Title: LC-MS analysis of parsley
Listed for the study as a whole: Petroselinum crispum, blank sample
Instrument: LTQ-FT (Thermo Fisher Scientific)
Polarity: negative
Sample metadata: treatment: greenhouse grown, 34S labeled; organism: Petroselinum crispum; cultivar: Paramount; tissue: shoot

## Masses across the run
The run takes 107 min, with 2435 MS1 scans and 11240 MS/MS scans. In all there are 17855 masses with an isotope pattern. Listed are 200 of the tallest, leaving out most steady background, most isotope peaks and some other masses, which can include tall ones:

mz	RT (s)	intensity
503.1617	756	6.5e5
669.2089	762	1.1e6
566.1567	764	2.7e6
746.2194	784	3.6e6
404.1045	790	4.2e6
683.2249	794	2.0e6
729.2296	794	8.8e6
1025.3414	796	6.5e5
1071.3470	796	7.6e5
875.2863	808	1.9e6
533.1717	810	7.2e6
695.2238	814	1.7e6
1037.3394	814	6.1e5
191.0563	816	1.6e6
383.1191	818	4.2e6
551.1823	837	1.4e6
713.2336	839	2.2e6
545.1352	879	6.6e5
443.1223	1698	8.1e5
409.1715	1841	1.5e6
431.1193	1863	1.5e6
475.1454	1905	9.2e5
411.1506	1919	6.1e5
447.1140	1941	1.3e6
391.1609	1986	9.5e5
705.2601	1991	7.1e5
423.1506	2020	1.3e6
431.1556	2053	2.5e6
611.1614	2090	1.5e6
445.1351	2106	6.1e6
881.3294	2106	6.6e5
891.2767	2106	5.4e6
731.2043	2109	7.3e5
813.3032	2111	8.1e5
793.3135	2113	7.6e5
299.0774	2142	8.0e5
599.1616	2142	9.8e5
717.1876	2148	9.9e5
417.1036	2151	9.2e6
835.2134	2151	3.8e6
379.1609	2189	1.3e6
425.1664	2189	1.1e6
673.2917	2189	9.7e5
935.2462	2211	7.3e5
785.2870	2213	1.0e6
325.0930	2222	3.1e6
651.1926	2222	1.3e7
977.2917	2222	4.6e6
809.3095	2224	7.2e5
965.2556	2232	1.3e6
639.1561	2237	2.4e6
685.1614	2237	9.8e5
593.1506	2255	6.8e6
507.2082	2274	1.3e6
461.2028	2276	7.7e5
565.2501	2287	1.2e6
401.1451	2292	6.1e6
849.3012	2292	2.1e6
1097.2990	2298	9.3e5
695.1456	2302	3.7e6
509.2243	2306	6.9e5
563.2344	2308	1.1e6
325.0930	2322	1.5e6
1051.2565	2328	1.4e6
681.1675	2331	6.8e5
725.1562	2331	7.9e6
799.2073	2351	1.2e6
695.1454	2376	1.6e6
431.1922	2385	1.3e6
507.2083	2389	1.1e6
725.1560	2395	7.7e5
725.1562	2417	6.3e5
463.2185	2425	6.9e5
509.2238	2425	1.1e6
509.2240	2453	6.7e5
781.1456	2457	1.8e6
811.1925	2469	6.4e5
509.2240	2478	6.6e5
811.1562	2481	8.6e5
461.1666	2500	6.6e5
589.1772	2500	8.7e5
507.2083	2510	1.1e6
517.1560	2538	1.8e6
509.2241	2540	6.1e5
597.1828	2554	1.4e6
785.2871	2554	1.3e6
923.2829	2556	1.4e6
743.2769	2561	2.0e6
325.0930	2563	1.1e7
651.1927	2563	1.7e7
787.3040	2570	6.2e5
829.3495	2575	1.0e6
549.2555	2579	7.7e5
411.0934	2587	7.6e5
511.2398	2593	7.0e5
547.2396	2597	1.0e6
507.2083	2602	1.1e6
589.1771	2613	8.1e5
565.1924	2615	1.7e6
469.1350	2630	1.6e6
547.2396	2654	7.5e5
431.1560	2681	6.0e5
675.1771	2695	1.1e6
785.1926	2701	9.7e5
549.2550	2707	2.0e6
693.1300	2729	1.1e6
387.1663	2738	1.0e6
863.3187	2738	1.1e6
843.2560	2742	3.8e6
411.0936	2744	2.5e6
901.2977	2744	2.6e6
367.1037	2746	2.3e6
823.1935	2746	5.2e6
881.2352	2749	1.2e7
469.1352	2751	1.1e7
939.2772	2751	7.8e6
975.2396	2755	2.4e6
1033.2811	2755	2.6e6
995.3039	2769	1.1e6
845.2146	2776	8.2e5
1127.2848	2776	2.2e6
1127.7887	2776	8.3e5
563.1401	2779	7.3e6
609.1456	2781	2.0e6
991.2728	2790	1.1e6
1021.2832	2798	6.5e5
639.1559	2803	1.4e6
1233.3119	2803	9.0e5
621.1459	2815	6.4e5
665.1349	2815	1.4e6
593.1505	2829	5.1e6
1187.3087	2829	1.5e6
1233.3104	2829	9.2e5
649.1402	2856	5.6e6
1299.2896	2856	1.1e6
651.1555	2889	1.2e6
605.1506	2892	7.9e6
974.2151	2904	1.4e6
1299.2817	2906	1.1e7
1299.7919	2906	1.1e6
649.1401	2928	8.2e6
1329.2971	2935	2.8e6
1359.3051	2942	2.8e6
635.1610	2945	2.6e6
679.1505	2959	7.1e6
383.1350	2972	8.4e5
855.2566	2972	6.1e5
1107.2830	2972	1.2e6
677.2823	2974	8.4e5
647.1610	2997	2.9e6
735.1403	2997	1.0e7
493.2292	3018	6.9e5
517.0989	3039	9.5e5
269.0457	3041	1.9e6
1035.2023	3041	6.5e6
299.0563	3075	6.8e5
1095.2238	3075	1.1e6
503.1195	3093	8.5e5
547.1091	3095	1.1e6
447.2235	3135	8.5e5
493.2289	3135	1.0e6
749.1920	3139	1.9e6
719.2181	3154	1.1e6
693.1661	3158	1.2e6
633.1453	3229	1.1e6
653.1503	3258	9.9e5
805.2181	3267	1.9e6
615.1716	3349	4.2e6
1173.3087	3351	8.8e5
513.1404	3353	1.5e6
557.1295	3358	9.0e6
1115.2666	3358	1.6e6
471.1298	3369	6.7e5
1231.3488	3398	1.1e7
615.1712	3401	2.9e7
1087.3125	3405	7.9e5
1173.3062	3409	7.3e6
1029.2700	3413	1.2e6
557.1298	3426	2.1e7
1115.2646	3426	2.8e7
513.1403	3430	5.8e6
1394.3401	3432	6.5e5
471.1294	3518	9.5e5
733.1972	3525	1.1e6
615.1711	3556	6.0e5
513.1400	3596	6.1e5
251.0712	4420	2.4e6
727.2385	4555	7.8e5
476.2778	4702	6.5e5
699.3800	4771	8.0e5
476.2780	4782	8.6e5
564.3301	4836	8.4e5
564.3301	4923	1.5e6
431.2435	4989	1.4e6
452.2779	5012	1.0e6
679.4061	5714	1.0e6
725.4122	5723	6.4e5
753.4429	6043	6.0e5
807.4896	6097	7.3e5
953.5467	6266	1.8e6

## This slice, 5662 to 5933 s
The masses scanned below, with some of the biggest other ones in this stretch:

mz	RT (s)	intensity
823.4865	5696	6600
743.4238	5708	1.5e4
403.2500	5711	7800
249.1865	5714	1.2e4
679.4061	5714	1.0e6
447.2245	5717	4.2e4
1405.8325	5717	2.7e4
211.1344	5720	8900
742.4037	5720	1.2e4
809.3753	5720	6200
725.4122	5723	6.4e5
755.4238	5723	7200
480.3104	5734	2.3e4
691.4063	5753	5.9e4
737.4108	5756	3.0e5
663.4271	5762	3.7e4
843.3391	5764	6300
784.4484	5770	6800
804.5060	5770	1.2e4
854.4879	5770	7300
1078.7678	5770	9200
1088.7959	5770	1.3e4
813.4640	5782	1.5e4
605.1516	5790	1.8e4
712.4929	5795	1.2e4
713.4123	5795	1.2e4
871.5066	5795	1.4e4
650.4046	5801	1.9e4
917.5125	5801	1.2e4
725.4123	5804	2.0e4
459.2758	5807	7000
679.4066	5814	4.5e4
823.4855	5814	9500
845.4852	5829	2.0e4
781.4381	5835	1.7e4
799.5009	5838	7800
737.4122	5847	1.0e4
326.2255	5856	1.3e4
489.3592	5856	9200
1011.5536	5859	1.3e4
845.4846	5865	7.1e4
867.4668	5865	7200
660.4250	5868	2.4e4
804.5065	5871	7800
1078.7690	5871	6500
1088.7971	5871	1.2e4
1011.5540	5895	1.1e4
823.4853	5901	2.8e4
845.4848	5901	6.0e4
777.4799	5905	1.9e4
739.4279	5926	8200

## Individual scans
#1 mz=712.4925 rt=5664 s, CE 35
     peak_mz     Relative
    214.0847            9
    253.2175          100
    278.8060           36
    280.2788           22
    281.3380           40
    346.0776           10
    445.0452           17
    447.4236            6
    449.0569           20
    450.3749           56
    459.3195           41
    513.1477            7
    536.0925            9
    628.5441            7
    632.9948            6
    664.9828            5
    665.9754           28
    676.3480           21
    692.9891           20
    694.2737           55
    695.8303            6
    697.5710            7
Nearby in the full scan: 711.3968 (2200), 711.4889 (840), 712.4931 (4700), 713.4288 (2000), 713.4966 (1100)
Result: Likely the lipid PE 34:3 (C39H72NO8P, [M-H]-). Some main peaks are unassigned, so the spectrum may be mixed.

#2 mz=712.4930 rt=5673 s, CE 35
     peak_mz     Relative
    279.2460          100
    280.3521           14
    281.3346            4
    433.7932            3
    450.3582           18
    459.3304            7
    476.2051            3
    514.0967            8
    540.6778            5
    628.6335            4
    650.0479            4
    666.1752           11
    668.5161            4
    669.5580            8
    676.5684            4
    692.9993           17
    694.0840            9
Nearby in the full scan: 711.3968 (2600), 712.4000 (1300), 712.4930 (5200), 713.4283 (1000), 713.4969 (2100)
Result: Tentatively the lipid PE 34:3 (C39H72NO8P, [M-H]-). A better scan would help confirm this.
Peaks: 450.3582 = C27H48NO4-

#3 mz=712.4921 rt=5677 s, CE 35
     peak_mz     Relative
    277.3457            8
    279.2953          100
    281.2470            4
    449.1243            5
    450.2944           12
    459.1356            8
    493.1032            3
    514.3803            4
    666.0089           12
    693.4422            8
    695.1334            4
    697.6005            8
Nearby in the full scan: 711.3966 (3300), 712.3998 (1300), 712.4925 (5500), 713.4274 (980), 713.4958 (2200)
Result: Best ion formula, uncertain: C39H71NO8P-.

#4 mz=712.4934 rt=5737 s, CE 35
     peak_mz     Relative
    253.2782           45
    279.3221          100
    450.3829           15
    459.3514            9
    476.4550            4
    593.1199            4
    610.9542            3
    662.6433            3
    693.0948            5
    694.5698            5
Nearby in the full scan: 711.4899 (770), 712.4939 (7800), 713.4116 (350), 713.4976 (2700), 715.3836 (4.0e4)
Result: Best ion formula, uncertain: C39H71NO8P-. Another ion of the same compound would help confirm this. Some main peaks are unassigned, so the spectrum may be mixed.

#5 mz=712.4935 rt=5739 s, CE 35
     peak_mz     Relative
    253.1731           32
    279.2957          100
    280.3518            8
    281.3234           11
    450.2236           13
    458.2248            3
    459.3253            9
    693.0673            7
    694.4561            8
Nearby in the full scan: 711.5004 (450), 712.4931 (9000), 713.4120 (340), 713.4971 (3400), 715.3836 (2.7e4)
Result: Best ion formula, uncertain: C39H71NO8P-. Another ion of the same compound would help confirm this.

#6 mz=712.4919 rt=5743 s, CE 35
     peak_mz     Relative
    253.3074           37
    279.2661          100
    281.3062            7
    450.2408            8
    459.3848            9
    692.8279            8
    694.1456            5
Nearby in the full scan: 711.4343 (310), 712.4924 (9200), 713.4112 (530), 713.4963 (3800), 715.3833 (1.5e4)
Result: Best ion formula, uncertain: C39H71NO8P-. Another ion of the same compound would help confirm this. Some main peaks are unassigned, so the spectrum may be mixed.

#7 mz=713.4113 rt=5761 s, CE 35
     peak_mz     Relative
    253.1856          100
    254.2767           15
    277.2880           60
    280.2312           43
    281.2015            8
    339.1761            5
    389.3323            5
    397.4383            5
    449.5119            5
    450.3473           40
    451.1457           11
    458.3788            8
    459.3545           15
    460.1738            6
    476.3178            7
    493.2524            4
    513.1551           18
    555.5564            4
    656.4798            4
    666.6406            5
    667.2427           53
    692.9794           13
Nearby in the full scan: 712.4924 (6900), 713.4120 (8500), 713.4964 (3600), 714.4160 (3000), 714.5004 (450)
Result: Best ion formula, uncertain: C37H61O13-. A better scan would help confirm this. Some main peaks are unassigned, so the spectrum may be mixed.

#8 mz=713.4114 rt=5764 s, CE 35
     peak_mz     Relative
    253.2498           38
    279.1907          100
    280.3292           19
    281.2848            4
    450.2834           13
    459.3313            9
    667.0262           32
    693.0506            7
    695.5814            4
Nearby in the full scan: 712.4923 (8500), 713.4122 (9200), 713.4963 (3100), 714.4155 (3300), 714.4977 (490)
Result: Best ion formula, uncertain: C37H61O13-. A better scan would help confirm this. Some main peaks are unassigned, so the spectrum may be mixed.

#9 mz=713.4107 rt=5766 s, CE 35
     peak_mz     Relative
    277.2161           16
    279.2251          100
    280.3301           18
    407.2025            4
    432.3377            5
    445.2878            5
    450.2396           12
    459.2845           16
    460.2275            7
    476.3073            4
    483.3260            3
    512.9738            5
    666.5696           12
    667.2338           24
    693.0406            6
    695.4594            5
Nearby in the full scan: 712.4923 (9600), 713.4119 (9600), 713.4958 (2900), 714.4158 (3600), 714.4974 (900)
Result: Best ion formula, uncertain: C37H61O13-. A better scan would help confirm this. Some main peaks are unassigned, so the spectrum may be mixed.

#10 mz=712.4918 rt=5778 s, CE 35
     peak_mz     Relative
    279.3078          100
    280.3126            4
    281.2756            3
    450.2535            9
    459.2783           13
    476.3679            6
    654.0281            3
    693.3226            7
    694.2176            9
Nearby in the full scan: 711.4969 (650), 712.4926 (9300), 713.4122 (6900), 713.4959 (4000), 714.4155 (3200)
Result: Best ion formula, uncertain: C39H71NO8P-.

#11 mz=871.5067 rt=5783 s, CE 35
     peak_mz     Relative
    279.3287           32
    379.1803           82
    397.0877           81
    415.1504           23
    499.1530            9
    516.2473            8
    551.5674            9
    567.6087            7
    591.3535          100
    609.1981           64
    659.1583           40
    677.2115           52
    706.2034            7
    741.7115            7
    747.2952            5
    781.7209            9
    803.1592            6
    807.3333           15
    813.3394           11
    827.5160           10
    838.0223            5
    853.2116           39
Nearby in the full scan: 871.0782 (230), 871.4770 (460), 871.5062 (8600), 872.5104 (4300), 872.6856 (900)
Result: Best ion formula, uncertain: C45H75O16-. A better scan would help confirm this. Some main peaks are unassigned, so the spectrum may be mixed.

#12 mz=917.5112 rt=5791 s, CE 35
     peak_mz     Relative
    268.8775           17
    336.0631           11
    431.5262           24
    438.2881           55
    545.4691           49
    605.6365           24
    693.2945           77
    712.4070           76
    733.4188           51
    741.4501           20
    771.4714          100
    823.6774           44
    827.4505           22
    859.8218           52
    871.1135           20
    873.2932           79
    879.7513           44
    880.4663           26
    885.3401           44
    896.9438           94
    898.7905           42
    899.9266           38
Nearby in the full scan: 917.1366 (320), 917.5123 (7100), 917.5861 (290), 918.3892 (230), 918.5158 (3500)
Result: Best ion formula, uncertain: C46H77O18-. A better scan would help confirm this. Some main peaks are unassigned, so the spectrum may be mixed.

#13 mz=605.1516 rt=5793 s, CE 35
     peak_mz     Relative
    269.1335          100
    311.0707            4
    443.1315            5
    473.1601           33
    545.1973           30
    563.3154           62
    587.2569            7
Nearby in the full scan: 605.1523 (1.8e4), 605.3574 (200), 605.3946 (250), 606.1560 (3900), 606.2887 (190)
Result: Best ion formula, uncertain: C28H29O15-. A better scan would help confirm this. Some main peaks are unassigned, so the spectrum may be mixed.

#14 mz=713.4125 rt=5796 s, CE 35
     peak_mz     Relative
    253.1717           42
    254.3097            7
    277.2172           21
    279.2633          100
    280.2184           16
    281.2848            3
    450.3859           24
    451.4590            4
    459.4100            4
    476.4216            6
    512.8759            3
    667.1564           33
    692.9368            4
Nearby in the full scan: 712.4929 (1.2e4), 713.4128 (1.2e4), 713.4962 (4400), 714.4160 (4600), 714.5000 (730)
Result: Best ion formula, uncertain: C37H61O13-. A better scan would help confirm this. Some main peaks are unassigned, so the spectrum may be mixed.

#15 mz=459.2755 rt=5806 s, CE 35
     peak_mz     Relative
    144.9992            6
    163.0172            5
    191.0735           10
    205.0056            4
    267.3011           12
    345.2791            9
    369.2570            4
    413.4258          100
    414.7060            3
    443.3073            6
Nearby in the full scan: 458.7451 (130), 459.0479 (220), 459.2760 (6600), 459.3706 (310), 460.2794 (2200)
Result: Best ion formula, uncertain: C27H39O6-. A better scan would help confirm this. Some main peaks are unassigned, so the spectrum may be mixed.

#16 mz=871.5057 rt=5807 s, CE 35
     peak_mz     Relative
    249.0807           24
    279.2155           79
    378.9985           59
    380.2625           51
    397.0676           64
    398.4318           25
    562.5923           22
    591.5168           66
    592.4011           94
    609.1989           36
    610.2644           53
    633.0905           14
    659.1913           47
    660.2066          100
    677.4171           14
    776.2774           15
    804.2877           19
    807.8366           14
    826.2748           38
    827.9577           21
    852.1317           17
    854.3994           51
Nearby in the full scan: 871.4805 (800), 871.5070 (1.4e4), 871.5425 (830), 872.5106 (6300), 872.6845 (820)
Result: Best ion formula, uncertain: C45H75O16-. A better scan would help confirm this. Some main peaks are unassigned, so the spectrum may be mixed.

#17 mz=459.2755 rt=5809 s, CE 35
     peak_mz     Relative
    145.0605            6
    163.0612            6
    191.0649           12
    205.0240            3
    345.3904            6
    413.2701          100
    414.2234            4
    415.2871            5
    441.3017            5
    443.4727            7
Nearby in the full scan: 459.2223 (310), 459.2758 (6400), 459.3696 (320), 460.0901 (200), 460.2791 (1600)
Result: The ion is C27H39O6-.
Peaks: 415.2871 = C26H39O4- loss of CO2; 413.2701 = C26H37O4- loss of CH2O2; 163.0612 = C6H11O5-

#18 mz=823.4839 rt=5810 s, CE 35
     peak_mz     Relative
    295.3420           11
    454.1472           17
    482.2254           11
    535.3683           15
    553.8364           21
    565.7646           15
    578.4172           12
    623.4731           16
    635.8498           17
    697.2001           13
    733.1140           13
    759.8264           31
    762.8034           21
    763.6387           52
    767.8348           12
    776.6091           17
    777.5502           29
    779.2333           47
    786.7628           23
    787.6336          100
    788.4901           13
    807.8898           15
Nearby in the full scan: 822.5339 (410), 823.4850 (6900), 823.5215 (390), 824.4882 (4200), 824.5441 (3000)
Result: Best ion formula, uncertain: C44H71O14-. Some main peaks are unassigned, so the spectrum may be mixed.

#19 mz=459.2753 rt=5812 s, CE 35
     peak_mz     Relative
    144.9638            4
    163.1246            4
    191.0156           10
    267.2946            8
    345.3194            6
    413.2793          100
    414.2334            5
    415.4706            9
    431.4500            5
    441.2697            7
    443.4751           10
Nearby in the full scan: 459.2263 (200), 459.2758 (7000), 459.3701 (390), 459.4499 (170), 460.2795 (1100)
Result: Best ion formula, uncertain: C27H39O6-. A better scan would help confirm this. Some main peaks are unassigned, so the spectrum may be mixed.

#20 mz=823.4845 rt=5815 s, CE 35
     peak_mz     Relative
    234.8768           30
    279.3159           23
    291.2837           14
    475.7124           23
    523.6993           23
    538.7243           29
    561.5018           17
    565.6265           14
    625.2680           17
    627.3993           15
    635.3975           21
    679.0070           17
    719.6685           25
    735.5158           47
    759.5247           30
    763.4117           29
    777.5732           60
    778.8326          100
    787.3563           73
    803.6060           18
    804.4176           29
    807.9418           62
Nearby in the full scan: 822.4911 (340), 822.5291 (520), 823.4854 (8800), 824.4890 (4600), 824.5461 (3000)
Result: Best ion formula, uncertain: C44H71O14-. Some main peaks are unassigned, so the spectrum may be mixed.

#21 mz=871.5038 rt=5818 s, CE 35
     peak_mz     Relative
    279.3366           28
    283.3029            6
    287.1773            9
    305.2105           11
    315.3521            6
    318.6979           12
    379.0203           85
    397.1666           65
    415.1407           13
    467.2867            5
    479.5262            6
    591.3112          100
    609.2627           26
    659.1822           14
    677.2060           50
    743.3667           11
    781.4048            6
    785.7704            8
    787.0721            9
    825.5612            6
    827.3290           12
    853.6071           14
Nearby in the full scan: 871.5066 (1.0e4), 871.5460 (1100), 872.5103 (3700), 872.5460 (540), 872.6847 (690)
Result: Best ion formula, uncertain: C45H75O16-. Another ion of the same compound would help confirm this. Some main peaks are unassigned, so the spectrum may be mixed.

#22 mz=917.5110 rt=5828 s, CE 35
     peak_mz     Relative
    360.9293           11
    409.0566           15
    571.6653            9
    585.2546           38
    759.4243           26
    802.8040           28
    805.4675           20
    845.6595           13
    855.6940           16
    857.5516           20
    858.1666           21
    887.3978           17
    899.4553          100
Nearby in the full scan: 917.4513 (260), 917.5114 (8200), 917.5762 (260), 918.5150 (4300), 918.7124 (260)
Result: Best ion formula, uncertain: C46H77O18-. Some main peaks are unassigned, so the spectrum may be mixed.

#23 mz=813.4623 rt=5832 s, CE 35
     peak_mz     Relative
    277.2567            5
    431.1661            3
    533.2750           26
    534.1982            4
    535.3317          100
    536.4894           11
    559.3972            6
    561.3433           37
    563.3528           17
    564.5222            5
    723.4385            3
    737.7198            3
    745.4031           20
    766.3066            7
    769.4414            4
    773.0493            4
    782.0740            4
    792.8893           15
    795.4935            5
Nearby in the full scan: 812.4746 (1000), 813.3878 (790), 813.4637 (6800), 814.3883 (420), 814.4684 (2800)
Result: Best ion formula, uncertain: C42H69O15-.

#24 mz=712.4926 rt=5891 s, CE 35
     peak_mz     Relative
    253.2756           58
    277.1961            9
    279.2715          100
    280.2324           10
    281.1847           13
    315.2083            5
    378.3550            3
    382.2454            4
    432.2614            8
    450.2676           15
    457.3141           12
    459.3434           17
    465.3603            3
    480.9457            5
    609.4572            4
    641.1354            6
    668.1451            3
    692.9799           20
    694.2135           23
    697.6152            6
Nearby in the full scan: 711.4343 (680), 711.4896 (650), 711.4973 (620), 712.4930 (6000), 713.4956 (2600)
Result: Best ion formula, uncertain: C39H71NO8P-.

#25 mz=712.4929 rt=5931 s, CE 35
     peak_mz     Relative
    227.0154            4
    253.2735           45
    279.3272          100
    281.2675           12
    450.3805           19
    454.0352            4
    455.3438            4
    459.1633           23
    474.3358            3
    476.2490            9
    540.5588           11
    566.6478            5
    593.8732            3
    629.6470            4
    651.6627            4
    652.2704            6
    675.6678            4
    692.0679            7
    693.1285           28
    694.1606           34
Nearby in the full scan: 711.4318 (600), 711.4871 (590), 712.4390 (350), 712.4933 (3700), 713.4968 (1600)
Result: Best ion formula, uncertain: C39H71NO8P-. Some main peaks are unassigned, so the spectrum may be mixed.

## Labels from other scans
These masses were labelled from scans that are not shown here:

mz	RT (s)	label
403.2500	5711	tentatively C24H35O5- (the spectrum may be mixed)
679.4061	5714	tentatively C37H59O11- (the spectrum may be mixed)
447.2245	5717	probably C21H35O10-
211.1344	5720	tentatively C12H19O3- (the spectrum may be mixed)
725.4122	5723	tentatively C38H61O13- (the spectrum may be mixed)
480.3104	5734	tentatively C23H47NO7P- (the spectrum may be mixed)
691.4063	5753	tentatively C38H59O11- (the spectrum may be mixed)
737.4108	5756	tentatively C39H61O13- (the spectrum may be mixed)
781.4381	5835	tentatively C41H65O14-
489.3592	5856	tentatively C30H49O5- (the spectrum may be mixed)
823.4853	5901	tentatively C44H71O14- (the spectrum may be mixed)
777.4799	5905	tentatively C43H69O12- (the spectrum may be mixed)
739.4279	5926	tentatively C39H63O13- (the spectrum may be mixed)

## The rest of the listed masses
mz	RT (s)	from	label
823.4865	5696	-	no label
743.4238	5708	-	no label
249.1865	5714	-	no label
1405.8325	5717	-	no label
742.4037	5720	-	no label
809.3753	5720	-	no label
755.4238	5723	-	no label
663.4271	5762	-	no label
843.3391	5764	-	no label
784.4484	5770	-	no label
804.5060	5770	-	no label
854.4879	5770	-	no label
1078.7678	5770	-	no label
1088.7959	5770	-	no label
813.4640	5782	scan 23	tentatively C42H69O15-
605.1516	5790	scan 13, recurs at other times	tentatively C28H29O15- (the spectrum may be mixed) (perhaps background, or a peak's tail)
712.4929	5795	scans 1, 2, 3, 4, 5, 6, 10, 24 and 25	likely PE 34:3, C39H72NO8P [M-H]- (the spectrum may be mixed)
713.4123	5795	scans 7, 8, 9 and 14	tentatively C37H61O13- (the spectrum may be mixed)
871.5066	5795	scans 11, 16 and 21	tentatively C45H75O16- (the spectrum may be mixed)
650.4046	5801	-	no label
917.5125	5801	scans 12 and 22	tentatively C46H77O18- (the spectrum may be mixed)
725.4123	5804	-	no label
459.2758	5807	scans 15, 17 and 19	tentatively C27H39O6- (the spectrum may be mixed)
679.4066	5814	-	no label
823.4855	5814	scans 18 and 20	tentatively C44H71O14- (the spectrum may be mixed)
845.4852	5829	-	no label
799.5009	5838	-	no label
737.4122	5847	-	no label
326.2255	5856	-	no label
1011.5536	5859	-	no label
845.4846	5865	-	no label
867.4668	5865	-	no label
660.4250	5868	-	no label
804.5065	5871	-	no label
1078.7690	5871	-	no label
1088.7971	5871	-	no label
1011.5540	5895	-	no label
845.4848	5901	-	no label